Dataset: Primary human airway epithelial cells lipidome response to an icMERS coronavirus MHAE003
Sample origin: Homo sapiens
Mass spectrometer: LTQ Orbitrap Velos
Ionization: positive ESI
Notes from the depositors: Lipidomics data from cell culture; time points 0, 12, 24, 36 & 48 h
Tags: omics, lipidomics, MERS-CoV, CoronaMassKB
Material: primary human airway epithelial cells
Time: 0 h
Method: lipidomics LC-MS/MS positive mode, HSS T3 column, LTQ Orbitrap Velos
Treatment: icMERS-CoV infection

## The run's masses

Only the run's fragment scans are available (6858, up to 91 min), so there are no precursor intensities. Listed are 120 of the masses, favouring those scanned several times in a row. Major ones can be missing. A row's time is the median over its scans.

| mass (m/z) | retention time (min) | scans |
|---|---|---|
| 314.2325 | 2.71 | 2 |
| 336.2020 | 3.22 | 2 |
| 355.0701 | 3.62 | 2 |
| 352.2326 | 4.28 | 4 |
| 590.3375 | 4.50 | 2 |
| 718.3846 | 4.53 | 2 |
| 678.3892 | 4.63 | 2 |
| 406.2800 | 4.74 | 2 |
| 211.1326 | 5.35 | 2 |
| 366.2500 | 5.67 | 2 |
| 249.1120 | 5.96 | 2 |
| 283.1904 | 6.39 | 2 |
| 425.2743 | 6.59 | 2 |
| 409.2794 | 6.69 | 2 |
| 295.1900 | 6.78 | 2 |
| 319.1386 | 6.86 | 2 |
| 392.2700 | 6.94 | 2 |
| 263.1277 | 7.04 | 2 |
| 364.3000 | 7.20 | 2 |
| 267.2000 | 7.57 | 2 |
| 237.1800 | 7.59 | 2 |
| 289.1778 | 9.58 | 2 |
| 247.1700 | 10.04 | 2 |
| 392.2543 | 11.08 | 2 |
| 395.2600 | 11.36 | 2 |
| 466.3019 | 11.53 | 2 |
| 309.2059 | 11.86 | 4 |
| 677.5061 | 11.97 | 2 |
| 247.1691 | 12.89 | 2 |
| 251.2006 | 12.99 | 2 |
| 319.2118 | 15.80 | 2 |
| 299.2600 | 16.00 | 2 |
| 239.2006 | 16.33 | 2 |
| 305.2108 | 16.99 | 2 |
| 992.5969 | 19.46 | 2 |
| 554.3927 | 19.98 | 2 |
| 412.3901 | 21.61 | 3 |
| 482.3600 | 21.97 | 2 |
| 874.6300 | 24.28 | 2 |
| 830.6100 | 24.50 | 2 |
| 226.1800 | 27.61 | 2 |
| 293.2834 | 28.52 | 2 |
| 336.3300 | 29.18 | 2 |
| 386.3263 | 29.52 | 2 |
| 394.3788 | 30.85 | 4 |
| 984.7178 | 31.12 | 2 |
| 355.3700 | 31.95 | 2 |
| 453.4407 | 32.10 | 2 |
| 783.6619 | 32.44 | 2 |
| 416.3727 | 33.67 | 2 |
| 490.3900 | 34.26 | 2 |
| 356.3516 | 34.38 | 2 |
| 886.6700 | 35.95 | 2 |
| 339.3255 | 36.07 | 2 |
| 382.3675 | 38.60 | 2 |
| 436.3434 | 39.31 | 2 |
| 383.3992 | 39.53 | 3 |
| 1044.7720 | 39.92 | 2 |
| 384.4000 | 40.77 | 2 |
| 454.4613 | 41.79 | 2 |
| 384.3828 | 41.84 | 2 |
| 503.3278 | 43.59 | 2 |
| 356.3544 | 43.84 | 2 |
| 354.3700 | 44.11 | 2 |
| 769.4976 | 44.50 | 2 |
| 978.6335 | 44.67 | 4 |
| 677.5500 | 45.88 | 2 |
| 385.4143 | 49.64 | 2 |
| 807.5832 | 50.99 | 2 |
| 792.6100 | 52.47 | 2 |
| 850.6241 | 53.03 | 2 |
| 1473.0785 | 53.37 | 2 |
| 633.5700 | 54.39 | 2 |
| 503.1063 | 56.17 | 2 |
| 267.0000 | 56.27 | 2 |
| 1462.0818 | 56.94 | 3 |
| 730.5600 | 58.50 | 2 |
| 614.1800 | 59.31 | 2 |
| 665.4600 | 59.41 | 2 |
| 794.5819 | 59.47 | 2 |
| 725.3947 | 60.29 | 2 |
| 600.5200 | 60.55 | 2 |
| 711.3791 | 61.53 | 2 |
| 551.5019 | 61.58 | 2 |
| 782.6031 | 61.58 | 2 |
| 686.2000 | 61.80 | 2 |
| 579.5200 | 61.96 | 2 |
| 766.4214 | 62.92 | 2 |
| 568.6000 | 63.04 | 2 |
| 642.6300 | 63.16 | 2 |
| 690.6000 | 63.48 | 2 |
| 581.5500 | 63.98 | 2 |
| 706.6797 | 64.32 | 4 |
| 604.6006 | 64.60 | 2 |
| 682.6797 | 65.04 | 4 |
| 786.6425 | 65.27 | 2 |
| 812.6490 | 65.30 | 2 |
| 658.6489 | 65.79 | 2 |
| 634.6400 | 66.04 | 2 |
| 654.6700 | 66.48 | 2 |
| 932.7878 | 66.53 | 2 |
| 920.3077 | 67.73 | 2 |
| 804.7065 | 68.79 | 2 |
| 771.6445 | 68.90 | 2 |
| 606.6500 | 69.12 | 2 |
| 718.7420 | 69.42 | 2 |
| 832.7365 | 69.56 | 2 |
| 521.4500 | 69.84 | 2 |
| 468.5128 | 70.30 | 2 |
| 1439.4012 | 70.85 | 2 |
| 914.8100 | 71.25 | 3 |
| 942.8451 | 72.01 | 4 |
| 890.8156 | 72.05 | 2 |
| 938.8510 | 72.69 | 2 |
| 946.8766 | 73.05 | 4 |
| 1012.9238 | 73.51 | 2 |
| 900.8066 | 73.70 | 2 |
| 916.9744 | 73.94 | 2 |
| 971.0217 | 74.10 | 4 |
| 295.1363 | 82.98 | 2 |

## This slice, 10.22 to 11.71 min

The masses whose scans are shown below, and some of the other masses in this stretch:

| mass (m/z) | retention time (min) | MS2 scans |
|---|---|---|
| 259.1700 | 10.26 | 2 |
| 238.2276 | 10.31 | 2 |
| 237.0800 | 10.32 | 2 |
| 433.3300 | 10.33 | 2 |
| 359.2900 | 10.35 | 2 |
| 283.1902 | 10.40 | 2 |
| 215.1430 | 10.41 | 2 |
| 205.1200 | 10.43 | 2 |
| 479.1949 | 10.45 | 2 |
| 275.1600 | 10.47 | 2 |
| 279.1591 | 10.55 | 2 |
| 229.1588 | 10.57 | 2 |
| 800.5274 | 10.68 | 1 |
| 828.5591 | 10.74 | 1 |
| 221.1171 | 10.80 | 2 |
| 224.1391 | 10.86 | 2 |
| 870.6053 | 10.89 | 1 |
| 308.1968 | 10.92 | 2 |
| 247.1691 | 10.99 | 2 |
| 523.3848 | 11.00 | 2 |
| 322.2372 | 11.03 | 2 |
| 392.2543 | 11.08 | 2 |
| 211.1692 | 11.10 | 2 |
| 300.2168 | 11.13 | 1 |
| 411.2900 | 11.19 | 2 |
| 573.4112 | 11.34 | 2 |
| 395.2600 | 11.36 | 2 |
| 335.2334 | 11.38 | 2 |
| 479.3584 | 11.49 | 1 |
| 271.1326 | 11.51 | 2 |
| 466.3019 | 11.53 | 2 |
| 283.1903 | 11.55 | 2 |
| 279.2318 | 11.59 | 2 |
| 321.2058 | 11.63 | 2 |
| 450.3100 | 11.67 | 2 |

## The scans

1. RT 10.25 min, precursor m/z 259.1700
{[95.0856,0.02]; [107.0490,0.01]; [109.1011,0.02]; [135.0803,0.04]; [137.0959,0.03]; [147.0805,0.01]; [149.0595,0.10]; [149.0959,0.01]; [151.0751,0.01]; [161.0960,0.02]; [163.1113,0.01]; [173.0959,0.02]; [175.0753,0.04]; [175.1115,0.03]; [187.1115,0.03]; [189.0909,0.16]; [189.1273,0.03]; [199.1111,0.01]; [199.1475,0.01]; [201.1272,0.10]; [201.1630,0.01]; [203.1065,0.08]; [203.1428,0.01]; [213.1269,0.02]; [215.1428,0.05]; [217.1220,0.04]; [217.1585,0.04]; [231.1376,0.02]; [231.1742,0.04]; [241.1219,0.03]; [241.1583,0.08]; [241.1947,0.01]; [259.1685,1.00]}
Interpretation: Ion formula C17H23O2+; adduct and structure open. Confidence 0.97.
Assigned peaks: m/z 259.1685 C17H23O2+ (precursor); m/z 241.1583 C17H21O+ (loss of H2O); m/z 231.1742 C16H23O+ (loss of CO); m/z 231.1376 C15H19O2+ (loss of C2H4); m/z 217.1585 C15H21O+ (loss of C2H2O); m/z 217.1220 C14H17O2+ (loss of C3H6); m/z 215.1428 C15H19O+ (loss of C2H4O); m/z 213.1269 C15H17O+ (loss of C2H6O); m/z 203.1428 C14H19O+ (loss of C3H4O); m/z 203.1065 C13H15O2+ (loss of C4H8); m/z 201.1630 C15H21+ (loss of C2H2O2); m/z 201.1272 C14H17O+ (loss of C3H6O); m/z 199.1475 C15H19+ (loss of C2H4O2); m/z 199.1111 C14H15O+ (loss of C3H8O); m/z 189.1273 C13H17O+ (loss of C4H6O); m/z 189.0909 C12H13O2+ (loss of C5H10); m/z 187.1115 C13H15O+ (loss of C4H8O); m/z 175.1115 C12H15O+ (loss of C5H8O); m/z 175.0753 C11H11O2+ (loss of C6H12); m/z 173.0959 C12H13O+ (loss of C5H10O); m/z 163.1113 C11H15O+ (loss of C6H8O); m/z 161.0960 C11H13O+ (loss of C6H10O); m/z 151.0751 C9H11O2+; m/z 149.0959 C10H13O+; m/z 149.0595 C9H9O2+; m/z 147.0805 C10H11O+; m/z 137.0959 C9H13O+; m/z 135.0803 C9H11O+; m/z 109.1011 C8H13+; m/z 107.0490 C7H7O+; m/z 95.0856 C7H11+

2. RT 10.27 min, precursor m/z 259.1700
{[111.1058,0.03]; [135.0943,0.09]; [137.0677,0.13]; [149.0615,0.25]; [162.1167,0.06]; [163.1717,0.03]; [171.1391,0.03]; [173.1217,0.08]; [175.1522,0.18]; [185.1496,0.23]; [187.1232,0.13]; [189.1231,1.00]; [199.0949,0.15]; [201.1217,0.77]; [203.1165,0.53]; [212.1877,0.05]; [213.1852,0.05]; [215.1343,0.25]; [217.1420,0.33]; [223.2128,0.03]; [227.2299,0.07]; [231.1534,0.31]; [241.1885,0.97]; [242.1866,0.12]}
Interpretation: Ion formula C17H23O2+; adduct and structure open. A better scan would help confirm this. Much of the strong signal is not assigned to this ion.

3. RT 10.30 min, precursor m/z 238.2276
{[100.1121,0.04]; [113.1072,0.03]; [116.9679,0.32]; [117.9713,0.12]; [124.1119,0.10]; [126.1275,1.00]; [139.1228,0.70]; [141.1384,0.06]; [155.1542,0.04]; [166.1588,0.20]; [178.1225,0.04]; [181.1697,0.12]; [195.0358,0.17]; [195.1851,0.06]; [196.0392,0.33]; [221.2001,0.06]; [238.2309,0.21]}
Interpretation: Tentative composition C14H28N3+. Confidence 0.51.
Assigned peaks: m/z 221.2001 C14H25N2+ (loss of NH3); m/z 195.1851 C12H23N2+ (loss of C2H5N); m/z 181.1697 C11H21N2+ (loss of C3H7N); m/z 166.1588 C11H20N+ (loss of C3H8N2); m/z 155.1542 C9H19N2+ (loss of C5H9N); m/z 141.1384 C8H17N2+ (loss of C6H11N); m/z 139.1228 C8H15N2+ (loss of C6H13N); m/z 126.1275 C8H16N+; m/z 124.1119 C8H14N+

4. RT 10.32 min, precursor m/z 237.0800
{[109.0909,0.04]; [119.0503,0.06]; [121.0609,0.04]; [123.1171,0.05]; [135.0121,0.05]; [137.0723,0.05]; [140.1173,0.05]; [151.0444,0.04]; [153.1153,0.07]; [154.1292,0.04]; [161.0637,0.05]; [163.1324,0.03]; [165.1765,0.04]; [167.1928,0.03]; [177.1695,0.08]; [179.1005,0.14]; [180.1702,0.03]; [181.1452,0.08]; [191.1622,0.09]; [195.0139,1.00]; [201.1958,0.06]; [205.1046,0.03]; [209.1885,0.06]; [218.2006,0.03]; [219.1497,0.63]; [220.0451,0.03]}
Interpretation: Unassigned.

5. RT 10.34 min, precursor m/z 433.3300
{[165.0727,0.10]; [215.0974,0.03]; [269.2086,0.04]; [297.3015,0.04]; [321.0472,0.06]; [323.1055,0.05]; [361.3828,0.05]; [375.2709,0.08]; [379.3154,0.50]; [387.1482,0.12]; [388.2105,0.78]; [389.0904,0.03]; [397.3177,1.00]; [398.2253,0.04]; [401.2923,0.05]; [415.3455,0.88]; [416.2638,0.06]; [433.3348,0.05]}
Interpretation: Ion formula C27H45O4+; adduct and structure open. A better scan would help confirm this. Much of the strong signal is not assigned to this ion.

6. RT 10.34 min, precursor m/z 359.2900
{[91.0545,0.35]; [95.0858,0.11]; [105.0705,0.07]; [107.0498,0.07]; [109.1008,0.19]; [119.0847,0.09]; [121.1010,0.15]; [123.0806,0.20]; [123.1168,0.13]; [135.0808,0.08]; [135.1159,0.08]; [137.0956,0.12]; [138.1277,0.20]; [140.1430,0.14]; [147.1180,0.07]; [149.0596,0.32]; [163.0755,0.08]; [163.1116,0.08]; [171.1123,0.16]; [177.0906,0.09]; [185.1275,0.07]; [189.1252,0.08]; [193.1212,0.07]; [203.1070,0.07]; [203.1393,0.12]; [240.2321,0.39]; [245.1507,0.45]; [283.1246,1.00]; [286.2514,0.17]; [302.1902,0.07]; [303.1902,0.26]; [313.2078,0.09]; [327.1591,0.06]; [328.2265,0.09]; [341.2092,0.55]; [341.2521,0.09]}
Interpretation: Fragments with one fitting formula: 140.1430 C9H18N+, 138.1277 C9H16N+, 135.1159 C10H15+, 135.0808 C9H11O+, 123.1168 C9H15+, 123.0806 C8H11O+, 121.1010 C9H13+, 119.0847 C9H11+, 109.1008 C8H13+, 107.0498 C7H7O+, 105.0705 C8H9+, 95.0858 C7H11+, 91.0545 C7H7+. Commonly read as 91.0545 (benzyl or tropylium), though other structures fit.

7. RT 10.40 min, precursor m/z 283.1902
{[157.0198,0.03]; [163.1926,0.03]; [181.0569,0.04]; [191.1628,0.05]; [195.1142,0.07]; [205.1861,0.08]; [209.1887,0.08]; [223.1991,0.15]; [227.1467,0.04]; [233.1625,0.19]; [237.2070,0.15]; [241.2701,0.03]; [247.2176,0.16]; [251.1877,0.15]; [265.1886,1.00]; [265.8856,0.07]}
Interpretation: Tentative composition C16H27O4+. A better scan would help confirm this. Much of the strong signal is not assigned to this ion.

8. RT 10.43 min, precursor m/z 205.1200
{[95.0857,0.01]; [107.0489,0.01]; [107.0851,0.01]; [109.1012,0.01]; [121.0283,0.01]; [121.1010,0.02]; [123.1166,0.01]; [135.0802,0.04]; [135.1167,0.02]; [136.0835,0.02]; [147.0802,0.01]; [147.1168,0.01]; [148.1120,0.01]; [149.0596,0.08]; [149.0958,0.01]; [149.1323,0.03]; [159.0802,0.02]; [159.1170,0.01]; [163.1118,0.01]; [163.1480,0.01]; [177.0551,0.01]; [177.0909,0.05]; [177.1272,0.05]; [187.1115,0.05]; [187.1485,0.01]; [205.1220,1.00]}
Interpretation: C13H17O2+; most likely C13H16O2 as [M+H]+. No structure assigned. Confidence 0.74.
Assigned peaks: m/z 205.1220 C13H17O2+ (precursor); m/z 187.1115 C13H15O+ (loss of H2O); m/z 177.1272 C12H17O+ (loss of CO); m/z 177.0909 C11H13O2+ (loss of C2H4); m/z 163.1118 C11H15O+ (loss of C2H2O); m/z 159.1170 C12H15+ (loss of CH2O2); m/z 159.0802 C11H11O+ (loss of C2H6O); m/z 149.1323 C11H17+ (loss of C2O2); m/z 149.0958 C10H13O+ (loss of C3H4O); m/z 149.0596 C9H9O2+ (loss of C4H8); m/z 147.1168 C11H15+ (loss of C2H2O2); m/z 147.0802 C10H11O+ (loss of C3H6O); m/z 135.1167 C10H15+ (loss of C3H2O2); m/z 135.0802 C9H11O+ (loss of C4H6O); m/z 123.1166 C9H15+ (loss of C4H2O2); m/z 121.1010 C9H13+ (loss of C4H4O2); m/z 121.0283 C7H5O2+ (loss of C6H12); m/z 109.1012 C8H13+ (loss of C5H4O2); m/z 107.0851 C8H11+ (loss of C5H6O2); m/z 107.0489 C7H7O+ (loss of C6H10O); m/z 95.0857 C7H11+

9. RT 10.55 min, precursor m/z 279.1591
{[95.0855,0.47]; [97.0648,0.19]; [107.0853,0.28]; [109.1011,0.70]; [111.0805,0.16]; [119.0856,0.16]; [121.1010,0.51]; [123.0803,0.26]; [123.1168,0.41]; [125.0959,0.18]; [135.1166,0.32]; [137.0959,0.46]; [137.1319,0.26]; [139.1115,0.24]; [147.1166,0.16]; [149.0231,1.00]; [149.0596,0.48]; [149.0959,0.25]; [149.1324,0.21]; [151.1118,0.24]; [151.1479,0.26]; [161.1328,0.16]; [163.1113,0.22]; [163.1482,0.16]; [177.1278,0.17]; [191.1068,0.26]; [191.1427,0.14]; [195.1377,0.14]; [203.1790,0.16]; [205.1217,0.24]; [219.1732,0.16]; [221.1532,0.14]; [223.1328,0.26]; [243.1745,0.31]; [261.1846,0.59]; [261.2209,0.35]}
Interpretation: C16H23O4+; most likely C16H22O4 as [M+H]+. No structure assigned. Confidence 1.00.
Assigned peaks: m/z 223.1328 C13H19O3+ (loss of C3H4O); m/z 221.1532 C14H21O2+ (loss of C2H2O2); m/z 205.1217 C13H17O2+ (loss of C3H6O2); m/z 195.1377 C12H19O2+ (loss of C4H4O2); m/z 191.1427 C13H19O+ (loss of C3H4O3); m/z 191.1068 C12H15O2+ (loss of C4H8O2); m/z 177.1278 C12H17O+; m/z 163.1482 C12H19+; m/z 163.1113 C11H15O+; m/z 161.1328 C12H17+; m/z 151.1479 C11H19+; m/z 151.1118 C10H15O+; m/z 149.1324 C11H17+; m/z 149.0959 C10H13O+; m/z 149.0596 C9H9O2+; m/z 149.0231 C8H5O3+; m/z 147.1166 C11H15+; m/z 139.1115 C9H15O+; m/z 137.1319 C10H17+; m/z 137.0959 C9H13O+; m/z 135.1166 C10H15+; m/z 125.0959 C8H13O+; m/z 123.1168 C9H15+; m/z 123.0803 C8H11O+; m/z 121.1010 C9H13+; m/z 119.0856 C9H11+; m/z 111.0805 C7H11O+; m/z 109.1011 C8H13+; m/z 107.0853 C8H11+; m/z 97.0648 C6H9O+; m/z 95.0855 C7H11+
Candidates for C16H22O4 [M+H]+, with the chance of each: 0.16 Dibutyl phthalate, CCCCOC(=O)c1ccccc1C(=O)OCCCC; 0.04 Octyl hydrogen phthalate, CCCCCCCCOC(=O)c1ccccc1C(=O)O; 0.80 not listed

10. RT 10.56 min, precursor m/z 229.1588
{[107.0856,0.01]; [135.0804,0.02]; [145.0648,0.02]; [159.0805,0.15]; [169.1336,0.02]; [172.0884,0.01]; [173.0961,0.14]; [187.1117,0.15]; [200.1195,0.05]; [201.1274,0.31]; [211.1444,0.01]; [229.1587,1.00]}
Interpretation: Ion formula C16H21O+; adduct and structure open. Confidence 0.99.
Assigned peaks: m/z 229.1587 C16H21O+ (precursor); m/z 201.1274 C14H17O+ (loss of C2H4); m/z 200.1195 C14H16O+•; m/z 187.1117 C13H15O+ (loss of C3H6); m/z 173.0961 C12H13O+ (loss of C4H8); m/z 159.0805 C11H11O+ (loss of C5H10); m/z 145.0648 C10H9O+ (loss of C6H12); m/z 135.0804 C9H11O+ (loss of C7H10); m/z 107.0856 C8H11+

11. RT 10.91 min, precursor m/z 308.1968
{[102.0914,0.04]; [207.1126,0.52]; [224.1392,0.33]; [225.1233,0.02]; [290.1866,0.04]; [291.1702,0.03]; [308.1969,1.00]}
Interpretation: Ion formula C16H26N3O3+; adduct and structure open. Confidence 1.00.
Assigned peaks: m/z 308.1969 C16H26N3O3+ (precursor); m/z 291.1702 C16H23N2O3+ (loss of NH3); m/z 290.1866 C16H24N3O2+ (loss of H2O); m/z 224.1392 C11H18N3O2+ (loss of C5H8O); m/z 207.1126 C11H15N2O2+; m/z 102.0914 C5H12NO+

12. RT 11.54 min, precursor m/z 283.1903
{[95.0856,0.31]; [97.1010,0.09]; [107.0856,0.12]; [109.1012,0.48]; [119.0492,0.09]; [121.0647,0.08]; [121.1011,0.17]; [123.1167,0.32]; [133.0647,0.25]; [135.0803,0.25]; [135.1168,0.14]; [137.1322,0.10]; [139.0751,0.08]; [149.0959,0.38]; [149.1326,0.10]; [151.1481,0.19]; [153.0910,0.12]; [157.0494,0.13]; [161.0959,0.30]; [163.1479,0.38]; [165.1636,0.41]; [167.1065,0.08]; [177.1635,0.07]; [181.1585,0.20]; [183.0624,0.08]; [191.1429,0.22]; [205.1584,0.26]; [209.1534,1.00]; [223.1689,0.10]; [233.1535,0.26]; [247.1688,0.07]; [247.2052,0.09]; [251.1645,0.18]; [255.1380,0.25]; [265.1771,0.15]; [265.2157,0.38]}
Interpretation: C16H27O4+; most likely C16H26O4 as [M+H]+. No structure assigned. Confidence 0.84.
Assigned peaks: m/z 251.1645 C15H23O3+ (loss of CH4O); m/z 247.1688 C16H23O2+ (loss of 2 H2O); m/z 233.1535 C15H21O2+; m/z 223.1689 C14H23O2+ (loss of C2H4O2); m/z 209.1534 C13H21O2+ (loss of C3H6O2); m/z 205.1584 C14H21O+ (loss of C2H6O3); m/z 191.1429 C13H19O+ (loss of C3H8O3); m/z 181.1585 C12H21O+; m/z 177.1635 C13H21+; m/z 167.1065 C10H15O2+; m/z 165.1636 C12H21+; m/z 163.1479 C12H19+; m/z 157.0494 C7H9O4+; m/z 153.0910 C9H13O2+; m/z 151.1481 C11H19+; m/z 149.1326 C11H17+; m/z 149.0959 C10H13O+; m/z 139.0751 C8H11O2+; m/z 137.1322 C10H17+; m/z 135.1168 C10H15+; m/z 135.0803 C9H11O+; m/z 133.0647 C9H9O+; m/z 123.1167 C9H15+; m/z 121.1011 C9H13+; m/z 121.0647 C8H9O+; m/z 119.0492 C8H7O+; m/z 109.1012 C8H13+; m/z 107.0856 C8H11+; m/z 97.1010 C7H13+; m/z 95.0856 C7H11+

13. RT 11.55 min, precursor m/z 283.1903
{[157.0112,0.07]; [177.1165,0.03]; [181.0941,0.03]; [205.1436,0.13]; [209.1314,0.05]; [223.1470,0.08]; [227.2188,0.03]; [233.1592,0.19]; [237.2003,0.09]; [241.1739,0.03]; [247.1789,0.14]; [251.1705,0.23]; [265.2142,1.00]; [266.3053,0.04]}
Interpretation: Tentative composition C16H27O4+. A better scan would help confirm this. Much of the strong signal is not assigned to this ion.

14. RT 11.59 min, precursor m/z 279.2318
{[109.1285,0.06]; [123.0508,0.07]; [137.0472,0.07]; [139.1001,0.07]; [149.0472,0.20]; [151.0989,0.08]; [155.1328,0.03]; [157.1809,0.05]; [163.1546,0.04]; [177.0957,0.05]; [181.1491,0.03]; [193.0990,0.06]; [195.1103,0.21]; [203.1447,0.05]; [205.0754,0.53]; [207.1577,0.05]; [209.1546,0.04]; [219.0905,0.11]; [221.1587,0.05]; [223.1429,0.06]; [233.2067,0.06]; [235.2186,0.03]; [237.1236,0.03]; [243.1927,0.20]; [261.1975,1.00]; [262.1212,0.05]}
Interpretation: Ion formula C18H31O2+; adduct and structure open. A better scan would help confirm this. Much of the strong signal is not assigned to this ion.

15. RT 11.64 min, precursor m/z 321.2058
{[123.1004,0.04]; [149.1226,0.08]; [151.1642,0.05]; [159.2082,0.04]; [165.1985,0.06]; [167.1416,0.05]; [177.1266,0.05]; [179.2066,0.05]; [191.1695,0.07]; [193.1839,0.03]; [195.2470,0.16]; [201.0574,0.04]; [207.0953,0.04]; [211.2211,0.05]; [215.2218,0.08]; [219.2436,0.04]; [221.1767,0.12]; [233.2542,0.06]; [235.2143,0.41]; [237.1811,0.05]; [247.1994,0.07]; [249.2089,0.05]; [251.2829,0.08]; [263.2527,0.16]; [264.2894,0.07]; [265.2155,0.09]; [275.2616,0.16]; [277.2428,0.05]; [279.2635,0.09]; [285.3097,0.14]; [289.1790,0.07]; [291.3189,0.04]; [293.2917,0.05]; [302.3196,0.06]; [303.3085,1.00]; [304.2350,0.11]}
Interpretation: Tentative composition C19H29O4+. A better scan would help confirm this. Much of the strong signal is not assigned to this ion.

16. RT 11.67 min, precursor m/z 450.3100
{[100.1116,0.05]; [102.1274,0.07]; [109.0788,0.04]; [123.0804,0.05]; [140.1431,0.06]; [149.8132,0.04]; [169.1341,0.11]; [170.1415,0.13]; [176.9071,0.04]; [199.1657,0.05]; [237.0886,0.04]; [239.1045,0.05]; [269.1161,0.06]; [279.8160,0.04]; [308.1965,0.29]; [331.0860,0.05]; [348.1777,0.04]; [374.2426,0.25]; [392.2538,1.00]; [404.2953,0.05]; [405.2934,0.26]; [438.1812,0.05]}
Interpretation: Fragments with one fitting formula: 169.1341 C9H17N2O+, 140.1431 C9H18N+, 102.1274 C6H16N+, 100.1116 C6H14N+.

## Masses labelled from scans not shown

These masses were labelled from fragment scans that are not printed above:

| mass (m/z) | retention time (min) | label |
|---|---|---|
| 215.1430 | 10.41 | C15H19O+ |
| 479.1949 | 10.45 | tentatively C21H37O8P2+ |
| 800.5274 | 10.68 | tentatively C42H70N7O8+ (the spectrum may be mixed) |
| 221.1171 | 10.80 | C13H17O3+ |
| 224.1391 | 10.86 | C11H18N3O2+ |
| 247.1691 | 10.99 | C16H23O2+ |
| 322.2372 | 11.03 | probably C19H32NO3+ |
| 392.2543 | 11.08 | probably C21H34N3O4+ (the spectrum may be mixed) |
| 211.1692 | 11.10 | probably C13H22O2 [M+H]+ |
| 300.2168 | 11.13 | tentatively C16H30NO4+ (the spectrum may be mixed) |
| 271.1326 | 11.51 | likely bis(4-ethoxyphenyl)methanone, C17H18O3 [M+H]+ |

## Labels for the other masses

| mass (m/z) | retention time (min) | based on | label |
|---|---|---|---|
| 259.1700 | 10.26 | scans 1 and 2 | C17H23O2+ |
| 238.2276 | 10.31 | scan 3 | tentatively C14H28N3+ |
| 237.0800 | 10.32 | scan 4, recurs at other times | not assigned (perhaps background, or a peak's tail) |
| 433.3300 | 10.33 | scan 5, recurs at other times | probably C27H45O4+ (the spectrum may be mixed) (perhaps background, or a peak's tail) |
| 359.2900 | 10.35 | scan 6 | not assigned |
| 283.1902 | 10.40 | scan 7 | tentatively C16H27O4+ (the spectrum may be mixed) |
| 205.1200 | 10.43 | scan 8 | probably C13H16O2 [M+H]+ |
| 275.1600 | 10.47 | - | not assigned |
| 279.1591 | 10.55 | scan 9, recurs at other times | probably C16H22O4 [M+H]+ (perhaps background, or a peak's tail) |
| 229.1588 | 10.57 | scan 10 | C16H21O+ |
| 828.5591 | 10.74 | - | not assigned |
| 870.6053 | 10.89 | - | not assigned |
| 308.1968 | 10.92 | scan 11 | C16H26N3O3+ |
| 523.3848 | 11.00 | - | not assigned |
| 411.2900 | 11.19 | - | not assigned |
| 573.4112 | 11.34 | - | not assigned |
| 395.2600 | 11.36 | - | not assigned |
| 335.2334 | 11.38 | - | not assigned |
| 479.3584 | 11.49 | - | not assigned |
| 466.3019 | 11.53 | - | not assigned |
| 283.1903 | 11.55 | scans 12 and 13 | probably C16H26O4 [M+H]+ |
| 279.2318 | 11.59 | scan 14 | probably C18H31O2+ (the spectrum may be mixed) |
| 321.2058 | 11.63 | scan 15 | tentatively C19H29O4+ (the spectrum may be mixed) |
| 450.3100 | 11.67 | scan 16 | not assigned |